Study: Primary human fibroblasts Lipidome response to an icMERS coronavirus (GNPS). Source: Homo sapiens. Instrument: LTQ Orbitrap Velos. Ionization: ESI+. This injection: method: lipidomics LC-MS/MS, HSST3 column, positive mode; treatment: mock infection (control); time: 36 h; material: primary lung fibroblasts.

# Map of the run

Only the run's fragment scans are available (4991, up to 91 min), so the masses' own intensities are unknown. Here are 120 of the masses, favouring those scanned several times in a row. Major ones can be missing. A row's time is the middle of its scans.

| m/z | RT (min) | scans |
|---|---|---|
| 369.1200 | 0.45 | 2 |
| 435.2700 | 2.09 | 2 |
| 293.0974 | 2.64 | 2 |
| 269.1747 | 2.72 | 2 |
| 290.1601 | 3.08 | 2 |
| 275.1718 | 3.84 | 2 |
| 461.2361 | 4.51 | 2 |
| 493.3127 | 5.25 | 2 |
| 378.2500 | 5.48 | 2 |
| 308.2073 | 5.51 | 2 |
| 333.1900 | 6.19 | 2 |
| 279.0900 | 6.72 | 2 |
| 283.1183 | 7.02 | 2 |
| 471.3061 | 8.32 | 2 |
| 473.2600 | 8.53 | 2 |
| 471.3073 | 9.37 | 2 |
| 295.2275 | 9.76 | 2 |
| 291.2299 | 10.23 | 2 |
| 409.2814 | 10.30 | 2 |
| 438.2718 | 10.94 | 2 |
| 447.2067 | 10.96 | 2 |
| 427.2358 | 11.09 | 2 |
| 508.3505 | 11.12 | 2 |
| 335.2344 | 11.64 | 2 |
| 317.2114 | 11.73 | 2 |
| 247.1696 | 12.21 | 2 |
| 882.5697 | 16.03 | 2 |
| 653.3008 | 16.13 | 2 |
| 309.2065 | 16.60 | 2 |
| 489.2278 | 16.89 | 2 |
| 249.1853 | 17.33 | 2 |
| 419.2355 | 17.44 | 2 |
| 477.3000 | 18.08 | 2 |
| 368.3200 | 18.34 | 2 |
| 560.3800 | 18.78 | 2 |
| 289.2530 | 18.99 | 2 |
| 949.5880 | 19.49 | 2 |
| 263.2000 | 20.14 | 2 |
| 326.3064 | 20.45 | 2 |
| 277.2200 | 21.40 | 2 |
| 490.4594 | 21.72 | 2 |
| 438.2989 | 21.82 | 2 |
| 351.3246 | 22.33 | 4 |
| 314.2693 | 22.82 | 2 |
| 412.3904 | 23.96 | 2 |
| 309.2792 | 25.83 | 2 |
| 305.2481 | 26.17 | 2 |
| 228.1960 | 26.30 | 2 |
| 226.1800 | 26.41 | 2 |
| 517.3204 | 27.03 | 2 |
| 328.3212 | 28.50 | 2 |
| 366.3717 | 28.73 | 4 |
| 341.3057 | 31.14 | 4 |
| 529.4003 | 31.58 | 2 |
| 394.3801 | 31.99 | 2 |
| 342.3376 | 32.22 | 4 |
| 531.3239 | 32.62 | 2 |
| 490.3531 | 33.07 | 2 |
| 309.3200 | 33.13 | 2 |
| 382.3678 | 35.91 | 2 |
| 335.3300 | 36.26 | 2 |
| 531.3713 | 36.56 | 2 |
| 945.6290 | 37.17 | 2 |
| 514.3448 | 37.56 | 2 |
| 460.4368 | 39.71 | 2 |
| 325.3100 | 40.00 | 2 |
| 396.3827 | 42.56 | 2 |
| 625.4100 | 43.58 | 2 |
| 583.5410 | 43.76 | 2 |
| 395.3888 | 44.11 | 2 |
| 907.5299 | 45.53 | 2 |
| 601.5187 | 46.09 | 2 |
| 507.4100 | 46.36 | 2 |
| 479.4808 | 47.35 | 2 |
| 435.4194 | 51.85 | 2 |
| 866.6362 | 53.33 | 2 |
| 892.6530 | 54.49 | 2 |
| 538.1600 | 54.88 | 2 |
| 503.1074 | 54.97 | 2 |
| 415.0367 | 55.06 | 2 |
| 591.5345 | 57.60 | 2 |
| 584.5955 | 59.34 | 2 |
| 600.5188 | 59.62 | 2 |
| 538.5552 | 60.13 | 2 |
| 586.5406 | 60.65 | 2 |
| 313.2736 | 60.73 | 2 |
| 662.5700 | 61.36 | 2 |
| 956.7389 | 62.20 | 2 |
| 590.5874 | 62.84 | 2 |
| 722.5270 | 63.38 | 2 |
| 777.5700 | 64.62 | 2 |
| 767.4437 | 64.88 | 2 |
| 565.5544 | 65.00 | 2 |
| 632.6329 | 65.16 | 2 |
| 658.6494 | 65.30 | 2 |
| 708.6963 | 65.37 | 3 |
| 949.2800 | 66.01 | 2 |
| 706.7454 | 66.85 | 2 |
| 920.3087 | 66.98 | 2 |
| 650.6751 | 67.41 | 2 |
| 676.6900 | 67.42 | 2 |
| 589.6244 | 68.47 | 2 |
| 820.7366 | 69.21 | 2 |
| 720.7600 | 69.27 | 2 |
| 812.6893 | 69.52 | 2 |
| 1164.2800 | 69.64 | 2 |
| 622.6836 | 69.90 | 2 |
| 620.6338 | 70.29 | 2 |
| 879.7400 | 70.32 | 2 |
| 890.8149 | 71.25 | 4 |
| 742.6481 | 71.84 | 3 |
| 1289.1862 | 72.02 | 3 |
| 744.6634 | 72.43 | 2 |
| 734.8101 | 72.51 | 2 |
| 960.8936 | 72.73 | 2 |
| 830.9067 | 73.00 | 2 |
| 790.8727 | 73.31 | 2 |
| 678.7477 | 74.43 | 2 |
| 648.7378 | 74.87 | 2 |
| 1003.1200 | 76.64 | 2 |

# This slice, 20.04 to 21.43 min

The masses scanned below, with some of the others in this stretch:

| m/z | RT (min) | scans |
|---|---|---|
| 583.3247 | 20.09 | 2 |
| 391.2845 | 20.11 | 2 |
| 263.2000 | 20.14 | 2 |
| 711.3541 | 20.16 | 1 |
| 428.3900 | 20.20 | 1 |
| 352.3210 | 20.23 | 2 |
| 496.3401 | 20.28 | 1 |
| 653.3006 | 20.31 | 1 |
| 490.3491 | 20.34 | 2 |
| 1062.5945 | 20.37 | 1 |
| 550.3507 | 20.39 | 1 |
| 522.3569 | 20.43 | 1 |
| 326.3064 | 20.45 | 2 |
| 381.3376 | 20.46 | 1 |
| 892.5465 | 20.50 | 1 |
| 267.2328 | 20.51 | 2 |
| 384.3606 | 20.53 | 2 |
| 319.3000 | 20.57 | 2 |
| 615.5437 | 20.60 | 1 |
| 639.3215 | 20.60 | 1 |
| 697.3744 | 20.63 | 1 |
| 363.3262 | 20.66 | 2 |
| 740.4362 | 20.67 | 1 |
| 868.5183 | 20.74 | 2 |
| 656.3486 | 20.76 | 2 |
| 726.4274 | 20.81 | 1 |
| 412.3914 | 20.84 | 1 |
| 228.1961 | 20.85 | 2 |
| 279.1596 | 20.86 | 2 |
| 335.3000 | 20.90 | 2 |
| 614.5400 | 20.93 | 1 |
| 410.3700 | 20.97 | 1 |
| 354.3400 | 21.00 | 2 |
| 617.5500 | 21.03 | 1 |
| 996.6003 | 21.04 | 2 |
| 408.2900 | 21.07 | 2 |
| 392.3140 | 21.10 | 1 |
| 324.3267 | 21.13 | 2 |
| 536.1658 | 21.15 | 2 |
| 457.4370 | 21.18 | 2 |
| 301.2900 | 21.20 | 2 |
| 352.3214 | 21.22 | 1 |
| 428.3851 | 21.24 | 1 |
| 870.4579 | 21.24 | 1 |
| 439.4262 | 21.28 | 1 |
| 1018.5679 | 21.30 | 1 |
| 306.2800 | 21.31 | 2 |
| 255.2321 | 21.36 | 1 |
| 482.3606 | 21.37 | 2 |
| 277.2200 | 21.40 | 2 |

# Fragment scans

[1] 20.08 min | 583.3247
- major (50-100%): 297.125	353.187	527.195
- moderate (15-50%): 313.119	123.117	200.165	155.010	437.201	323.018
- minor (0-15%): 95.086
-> By mass alone: 123.117 C9H15+, 95.086 C7H11+. No formula scored well. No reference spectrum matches.

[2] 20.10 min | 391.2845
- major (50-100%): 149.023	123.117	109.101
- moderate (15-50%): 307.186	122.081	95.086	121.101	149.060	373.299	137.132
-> Assigned ions: 149.023 C8H5O3+, 123.117 C9H15+. Tentative composition C24H39O4+. Confidence 0.81.

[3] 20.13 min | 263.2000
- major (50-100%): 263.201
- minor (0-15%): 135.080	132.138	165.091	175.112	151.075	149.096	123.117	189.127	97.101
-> Peaks explained: 165.091 C10H13O2+, 135.080 C9H11O+. C17H27O2+; most likely C17H26O2 as [M+H]+. No structure assigned. Confidence 0.76.

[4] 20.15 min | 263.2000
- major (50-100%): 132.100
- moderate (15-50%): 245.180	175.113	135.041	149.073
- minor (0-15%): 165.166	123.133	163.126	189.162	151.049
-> Ion formula C17H27O2+; adduct and structure open. A better scan would help confirm this. Some main peaks are unassigned, so the spectrum may be mixed.

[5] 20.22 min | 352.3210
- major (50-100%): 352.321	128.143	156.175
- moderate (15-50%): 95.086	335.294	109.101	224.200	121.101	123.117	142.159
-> Assigned ions: 156.175 C10H22N+, 128.143 C8H18N+, 95.086 C7H11+. Ion formula C22H42NO2+; adduct and structure open. Confidence 0.98.

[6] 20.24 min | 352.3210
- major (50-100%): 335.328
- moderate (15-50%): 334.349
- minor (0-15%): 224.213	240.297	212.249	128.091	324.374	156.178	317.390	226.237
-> Tentative composition C22H42NO2+. Some main peaks are unassigned, so the spectrum may be mixed.

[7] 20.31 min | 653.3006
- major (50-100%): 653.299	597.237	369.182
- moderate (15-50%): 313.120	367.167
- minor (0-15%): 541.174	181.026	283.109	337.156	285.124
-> Precursor loses C4H8 to 597.237. Assigned product ions: 597.237 C29H43O9P2+, 369.182 C19H30O5P+. Tentative composition C33H51O9P2+. Confidence 0.58.

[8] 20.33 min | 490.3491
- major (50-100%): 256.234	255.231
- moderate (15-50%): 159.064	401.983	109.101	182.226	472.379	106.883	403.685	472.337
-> Precursor loses H2O to 472.337. By mass alone: 109.101 C8H13+. No formula scored well. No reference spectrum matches.

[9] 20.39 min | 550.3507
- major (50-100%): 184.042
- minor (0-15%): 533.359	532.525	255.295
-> Tentative composition C27H53NO8P+. A better scan would help confirm this.

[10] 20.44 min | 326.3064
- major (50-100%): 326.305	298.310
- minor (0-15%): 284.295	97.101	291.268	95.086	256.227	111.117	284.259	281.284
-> Assigned product ions: 298.310 C19H40NO+, 284.295 C18H38NO+. Ion formula C20H40NO2+; adduct and structure open. Confidence 1.00.

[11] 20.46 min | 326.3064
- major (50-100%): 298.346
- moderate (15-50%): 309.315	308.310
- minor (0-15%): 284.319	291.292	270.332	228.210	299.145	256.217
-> Ion formula C20H40NO2+; adduct and structure open. A better scan would help confirm this. Some main peaks are unassigned, so the spectrum may be mixed.

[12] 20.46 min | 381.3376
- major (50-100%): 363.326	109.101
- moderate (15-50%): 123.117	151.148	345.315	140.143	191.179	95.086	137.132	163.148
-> Precursor loses H2O to 363.326, 2 H2O to 345.315. C24H45O3+; most likely C24H44O3 as [M+H]+. No structure assigned. Confidence 0.81.

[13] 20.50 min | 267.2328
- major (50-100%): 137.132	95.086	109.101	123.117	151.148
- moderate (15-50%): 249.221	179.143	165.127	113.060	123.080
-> Fragments: 137.132 C10H17+, 95.086 C7H11+. C17H31O2+; most likely C17H30O2 as [M+H]+. No structure assigned. Confidence 0.74.
Candidates for C17H30O2 [M+H]+, with the chance of each: 0.15 4-dodecyl-2-methyl-2H-furan-5-one, CCCCCCCCCCCCC1=CC(C)OC1=O; 0.07 Capensifuranone, CCCC(C)CC(C)CC(C)C1OC(=O)C(C)=C1C; 0.06 2-heptyl-4-hexyl-2H-furan-5-one, CCCCCCCC1C=C(CCCCCC)C(=O)O1; 0.72 something else

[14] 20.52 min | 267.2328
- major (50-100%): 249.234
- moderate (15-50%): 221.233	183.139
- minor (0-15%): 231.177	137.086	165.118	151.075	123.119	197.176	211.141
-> Tentative composition C17H31O2+. A better scan would help confirm this. Some main peaks are unassigned, so the spectrum may be mixed.

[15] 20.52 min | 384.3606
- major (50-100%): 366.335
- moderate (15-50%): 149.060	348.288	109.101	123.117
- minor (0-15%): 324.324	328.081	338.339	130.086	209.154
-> By mass alone: 123.117 C9H15+, 109.101 C8H13+. No formula scored well. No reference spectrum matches.

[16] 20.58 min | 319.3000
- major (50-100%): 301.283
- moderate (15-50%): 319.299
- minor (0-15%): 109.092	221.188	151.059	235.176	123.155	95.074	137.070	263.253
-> Ion formula C22H39O+; adduct and structure open. A better scan would help confirm this. Some main peaks are unassigned, so the spectrum may be mixed.

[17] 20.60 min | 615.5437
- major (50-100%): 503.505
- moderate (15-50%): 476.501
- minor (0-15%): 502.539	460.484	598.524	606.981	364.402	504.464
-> Likely inorganic or metal-containing ion. A better scan would help confirm this. Confidence 0.78.

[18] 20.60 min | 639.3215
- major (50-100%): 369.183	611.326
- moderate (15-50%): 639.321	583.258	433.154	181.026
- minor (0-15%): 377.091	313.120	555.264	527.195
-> Precursor loses CO to 611.326, C4H8 to 583.258. No formula scored well. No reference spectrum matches.

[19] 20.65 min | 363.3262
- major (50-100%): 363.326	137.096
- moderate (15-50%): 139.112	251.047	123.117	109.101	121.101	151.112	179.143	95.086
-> Fragments: 139.112 C9H15O+, 137.096 C9H13O+. Tentative composition C24H43O2+. Confidence 0.81.

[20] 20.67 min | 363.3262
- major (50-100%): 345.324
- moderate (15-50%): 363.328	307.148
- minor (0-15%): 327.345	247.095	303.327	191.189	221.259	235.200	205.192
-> Tentative composition C24H43O2+. A better scan would help confirm this. Some main peaks are unassigned, so the spectrum may be mixed.

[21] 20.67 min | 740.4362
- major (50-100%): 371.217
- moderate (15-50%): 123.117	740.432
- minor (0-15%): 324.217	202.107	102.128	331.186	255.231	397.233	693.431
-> By mass alone: 123.117 C9H15+, 102.128 C6H16N+. Tentative formulas, best first: C42H62NO10+, score 0.20; C40H63NNaO10+, score 0.14. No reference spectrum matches.

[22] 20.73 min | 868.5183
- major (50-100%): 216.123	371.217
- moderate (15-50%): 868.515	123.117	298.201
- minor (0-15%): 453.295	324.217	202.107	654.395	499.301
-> By mass alone: 123.117 C9H15+. No formula scored well. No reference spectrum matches.

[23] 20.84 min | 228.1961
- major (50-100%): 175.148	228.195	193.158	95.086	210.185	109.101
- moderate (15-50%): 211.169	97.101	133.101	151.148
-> Fragment formulas: 193.158 C13H21O+, 175.148 C13H19+. Ion formula C13H26NO2+; adduct and structure open. Confidence 1.00. Class: Fatty Acyls.

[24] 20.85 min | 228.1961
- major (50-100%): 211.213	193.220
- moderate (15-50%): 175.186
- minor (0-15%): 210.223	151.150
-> Ion formula C13H26NO2+; adduct and structure open. A better scan would help confirm this. Some main peaks are unassigned, so the spectrum may be mixed.

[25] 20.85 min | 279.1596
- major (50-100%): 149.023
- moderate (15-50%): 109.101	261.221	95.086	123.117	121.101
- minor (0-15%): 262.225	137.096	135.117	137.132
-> Fragments: 149.023 C8H5O3+, 109.101 C8H13+. C16H23O4+; most likely C16H22O4 as [M+H]+. No structure assigned. Confidence 0.96. Class: Benzene and substituted derivatives.
Candidates for C16H22O4 [M+H]+, with the chance of each: 0.20 Dibutyl phthalate, CCCCOC(=O)c1ccccc1C(=O)OCCCC; 0.11 Diisobutyl phthalate, CC(C)COC(=O)c1ccccc1C(=O)OCC(C)C; 0.06 MEHP, CCCCC(CC)COC(=O)c1ccccc1C(=O)O; 0.04 Octyl hydrogen phthalate, CCCCCCCCOC(=O)c1ccccc1C(=O)O; 0.59 something else

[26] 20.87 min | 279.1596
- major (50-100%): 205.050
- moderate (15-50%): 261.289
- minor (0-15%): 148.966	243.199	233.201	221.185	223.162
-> Ion formula C16H23O4+; adduct and structure open. A better scan would help confirm this. Some main peaks are unassigned, so the spectrum may be mixed.

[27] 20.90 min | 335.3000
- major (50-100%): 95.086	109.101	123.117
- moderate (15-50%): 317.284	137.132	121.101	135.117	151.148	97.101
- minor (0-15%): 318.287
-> By mass alone: 135.117 C10H15+, 123.117 C9H15+, 121.101 C9H13+, 109.101 C8H13+, 95.086 C7H11+. No formula scored well. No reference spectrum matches.

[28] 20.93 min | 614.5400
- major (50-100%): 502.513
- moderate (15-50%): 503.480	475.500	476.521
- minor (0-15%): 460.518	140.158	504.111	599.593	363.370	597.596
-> Likely inorganic or metal-containing ion. A better scan would help confirm this. Confidence 0.63.

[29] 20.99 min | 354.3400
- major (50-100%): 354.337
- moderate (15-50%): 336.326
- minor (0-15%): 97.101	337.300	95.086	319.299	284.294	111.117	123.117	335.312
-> By mass alone: 123.117 C9H15+, 111.117 C8H15+, 97.101 C7H13+, 95.086 C7H11+. No formula scored well. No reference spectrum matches.

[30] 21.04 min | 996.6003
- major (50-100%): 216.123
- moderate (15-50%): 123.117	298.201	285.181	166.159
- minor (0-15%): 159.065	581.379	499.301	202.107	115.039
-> By mass alone: 166.159 C11H20N+, 123.117 C9H15+, 115.039 C5H7O3+. No formula scored well. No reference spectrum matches.

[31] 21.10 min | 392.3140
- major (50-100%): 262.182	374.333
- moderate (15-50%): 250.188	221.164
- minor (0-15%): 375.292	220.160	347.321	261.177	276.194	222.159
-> Ion formula C22H43NNaO3+; adduct and structure open. This ion alone may not settle the call. Some main peaks are unassigned, so the spectrum may be mixed.

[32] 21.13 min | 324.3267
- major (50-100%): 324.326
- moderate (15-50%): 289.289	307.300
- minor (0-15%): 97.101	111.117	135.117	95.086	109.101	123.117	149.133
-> Precursor loses NH3 to 307.300, H2O + NH3 to 289.289. Peaks explained: 307.300 C21H39O+, 289.289 C21H37+. C21H42NO+; most likely C21H41NO as [M+H]+. No structure assigned. Confidence 0.94. Class: Fatty Acyls.

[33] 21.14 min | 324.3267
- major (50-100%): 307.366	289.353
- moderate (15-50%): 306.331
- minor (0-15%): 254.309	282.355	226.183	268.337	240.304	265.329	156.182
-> Ion formula C21H42NO+; adduct and structure open. A better scan would help confirm this. Some main peaks are unassigned, so the spectrum may be mixed.

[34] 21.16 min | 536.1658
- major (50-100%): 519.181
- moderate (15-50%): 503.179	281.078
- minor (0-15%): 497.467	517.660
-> Likely siloxane background ion. A better scan would help confirm this. Confidence 0.93.

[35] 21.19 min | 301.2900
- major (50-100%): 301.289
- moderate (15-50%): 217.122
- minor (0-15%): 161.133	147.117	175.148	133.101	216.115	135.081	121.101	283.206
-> By mass alone: 161.133 C12H17+, 147.117 C11H15+, 133.101 C10H13+, 121.101 C9H13+. No formula scored well. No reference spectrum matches.

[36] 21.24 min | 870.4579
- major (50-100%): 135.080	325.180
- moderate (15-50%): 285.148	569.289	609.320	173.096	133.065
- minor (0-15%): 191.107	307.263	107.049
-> Assigned ions: 325.180 C21H25O3+, 135.080 C9H11O+. C54H64NO9+; most likely C54H60O9 as [M+NH4]+. No structure assigned. Confidence 0.82. Class: Benzene and substituted derivatives.
Candidates for C54H60O9 [M+NH4]+, with the chance of each: 0.16 CC1(C)c2ccc(cc2)OCC(O)COc2ccc(cc2)C(C)(C)c2ccc(cc2)OCC(O)COc2ccc(cc2)C(C)(C)c2ccc(cc2)OCC(O)COc2ccc1cc2; 0.06 CC(C)(c1ccc(O)cc1)c1ccc(OCC(O)COc2ccc(C(C)(C)c3ccc(OCC(O)COc4ccc(C(C)(C)c5ccc(OCC6CO6)cc5)cc4)cc3)cc2)cc1 (in silico); 0.03 C=C(C)c1ccccc1OCC(O)COc1ccc(C(C)(C)c2ccc(OCC(O)COc3ccc(C(C)(C)c4ccc(OCC(O)COc5ccccc5)cc4)cc3)cc2)cc1 (in silico); 0.75 something else

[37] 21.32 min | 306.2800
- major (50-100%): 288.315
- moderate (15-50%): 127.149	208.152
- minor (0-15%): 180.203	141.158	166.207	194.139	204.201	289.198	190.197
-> Ion formula C20H36NO+; adduct and structure open. A better scan would help confirm this. Some main peaks are unassigned, so the spectrum may be mixed.

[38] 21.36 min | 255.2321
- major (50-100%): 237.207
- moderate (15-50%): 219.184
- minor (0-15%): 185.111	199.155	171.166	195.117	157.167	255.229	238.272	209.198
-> Ion formula C16H31O2+; adduct and structure open. A better scan would help confirm this. Some main peaks are unassigned, so the spectrum may be mixed.

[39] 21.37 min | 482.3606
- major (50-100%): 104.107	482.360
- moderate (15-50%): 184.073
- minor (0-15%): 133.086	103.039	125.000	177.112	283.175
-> Assigned ions: 184.073 C5H15NO4P+, 104.107 C5H14NO+, 103.039 C4H7O3+. Tentatively the lipid LPC O-16:0 (C24H52NO6P, [M+H]+). Confidence 0.66.

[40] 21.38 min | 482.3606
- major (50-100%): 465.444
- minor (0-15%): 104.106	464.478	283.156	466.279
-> Ion formula C24H53NO6P+; adduct and structure open. A better scan would help confirm this. Some main peaks are unassigned, so the spectrum may be mixed.

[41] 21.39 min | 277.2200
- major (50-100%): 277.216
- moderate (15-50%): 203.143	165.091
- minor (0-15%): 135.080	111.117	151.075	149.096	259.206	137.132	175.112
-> No formula scored well. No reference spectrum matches.

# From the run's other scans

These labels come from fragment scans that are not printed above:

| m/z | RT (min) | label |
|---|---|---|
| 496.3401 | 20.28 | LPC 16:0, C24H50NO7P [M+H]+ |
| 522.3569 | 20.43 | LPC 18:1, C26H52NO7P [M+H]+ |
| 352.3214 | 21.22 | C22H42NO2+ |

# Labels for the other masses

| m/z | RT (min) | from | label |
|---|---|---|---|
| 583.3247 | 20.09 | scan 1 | unlabelled |
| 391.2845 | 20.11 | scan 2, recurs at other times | tentatively C24H39O4+ (perhaps background, or a peak's tail) |
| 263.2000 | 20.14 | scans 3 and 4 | probably C17H26O2 [M+H]+ |
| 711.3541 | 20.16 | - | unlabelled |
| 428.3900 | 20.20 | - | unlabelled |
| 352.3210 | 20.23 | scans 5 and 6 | C22H42NO2+ |
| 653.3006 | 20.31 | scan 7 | tentatively C33H51O9P2+ |
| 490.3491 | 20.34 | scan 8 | unlabelled |
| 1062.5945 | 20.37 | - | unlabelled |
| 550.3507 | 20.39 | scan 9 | tentatively C27H53NO8P+ |
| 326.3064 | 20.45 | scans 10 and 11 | C20H40NO2+ |
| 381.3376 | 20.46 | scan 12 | probably C24H44O3 [M+H]+ |
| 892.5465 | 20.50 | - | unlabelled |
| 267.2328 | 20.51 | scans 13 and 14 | probably C17H30O2 [M+H]+ |
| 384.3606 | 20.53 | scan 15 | unlabelled |
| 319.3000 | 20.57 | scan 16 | probably C22H39O+ (the spectrum may be mixed) |
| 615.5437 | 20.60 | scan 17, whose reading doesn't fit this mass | unlabelled |
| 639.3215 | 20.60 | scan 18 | unlabelled |
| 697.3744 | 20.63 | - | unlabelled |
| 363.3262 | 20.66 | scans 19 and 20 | tentatively C24H43O2+ |
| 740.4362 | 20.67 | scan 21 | unlabelled |
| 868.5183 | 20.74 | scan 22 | unlabelled |
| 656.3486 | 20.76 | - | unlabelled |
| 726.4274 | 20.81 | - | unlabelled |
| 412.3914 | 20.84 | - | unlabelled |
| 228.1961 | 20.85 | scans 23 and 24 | C13H26NO2+ |
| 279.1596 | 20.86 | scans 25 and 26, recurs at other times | probably C16H22O4 [M+H]+ (perhaps background, or a peak's tail) |
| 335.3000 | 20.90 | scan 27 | unlabelled |
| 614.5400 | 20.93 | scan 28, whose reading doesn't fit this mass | unlabelled |
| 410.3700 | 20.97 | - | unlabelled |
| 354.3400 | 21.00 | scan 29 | unlabelled |
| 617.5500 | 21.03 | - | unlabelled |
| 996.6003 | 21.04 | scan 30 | unlabelled |
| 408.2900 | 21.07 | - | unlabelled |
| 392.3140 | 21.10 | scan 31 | probably C22H43NNaO3+ (the spectrum may be mixed) |
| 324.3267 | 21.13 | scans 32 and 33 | probably C21H41NO [M+H]+ |
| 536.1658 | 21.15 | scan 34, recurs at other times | probably a siloxane background ion (perhaps background, or a peak's tail) |
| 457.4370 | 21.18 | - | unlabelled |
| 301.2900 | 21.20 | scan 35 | unlabelled |
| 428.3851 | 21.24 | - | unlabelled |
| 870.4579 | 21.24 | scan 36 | probably C54H60O9 [M+NH4]+ |
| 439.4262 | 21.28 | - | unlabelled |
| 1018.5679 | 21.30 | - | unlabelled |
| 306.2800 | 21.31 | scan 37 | probably C20H36NO+ (the spectrum may be mixed) |
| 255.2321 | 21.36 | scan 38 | probably C16H31O2+ (the spectrum may be mixed) |
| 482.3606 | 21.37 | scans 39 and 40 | tentatively LPC O-16:0, C24H52NO6P [M+H]+ |
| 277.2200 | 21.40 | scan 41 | unlabelled |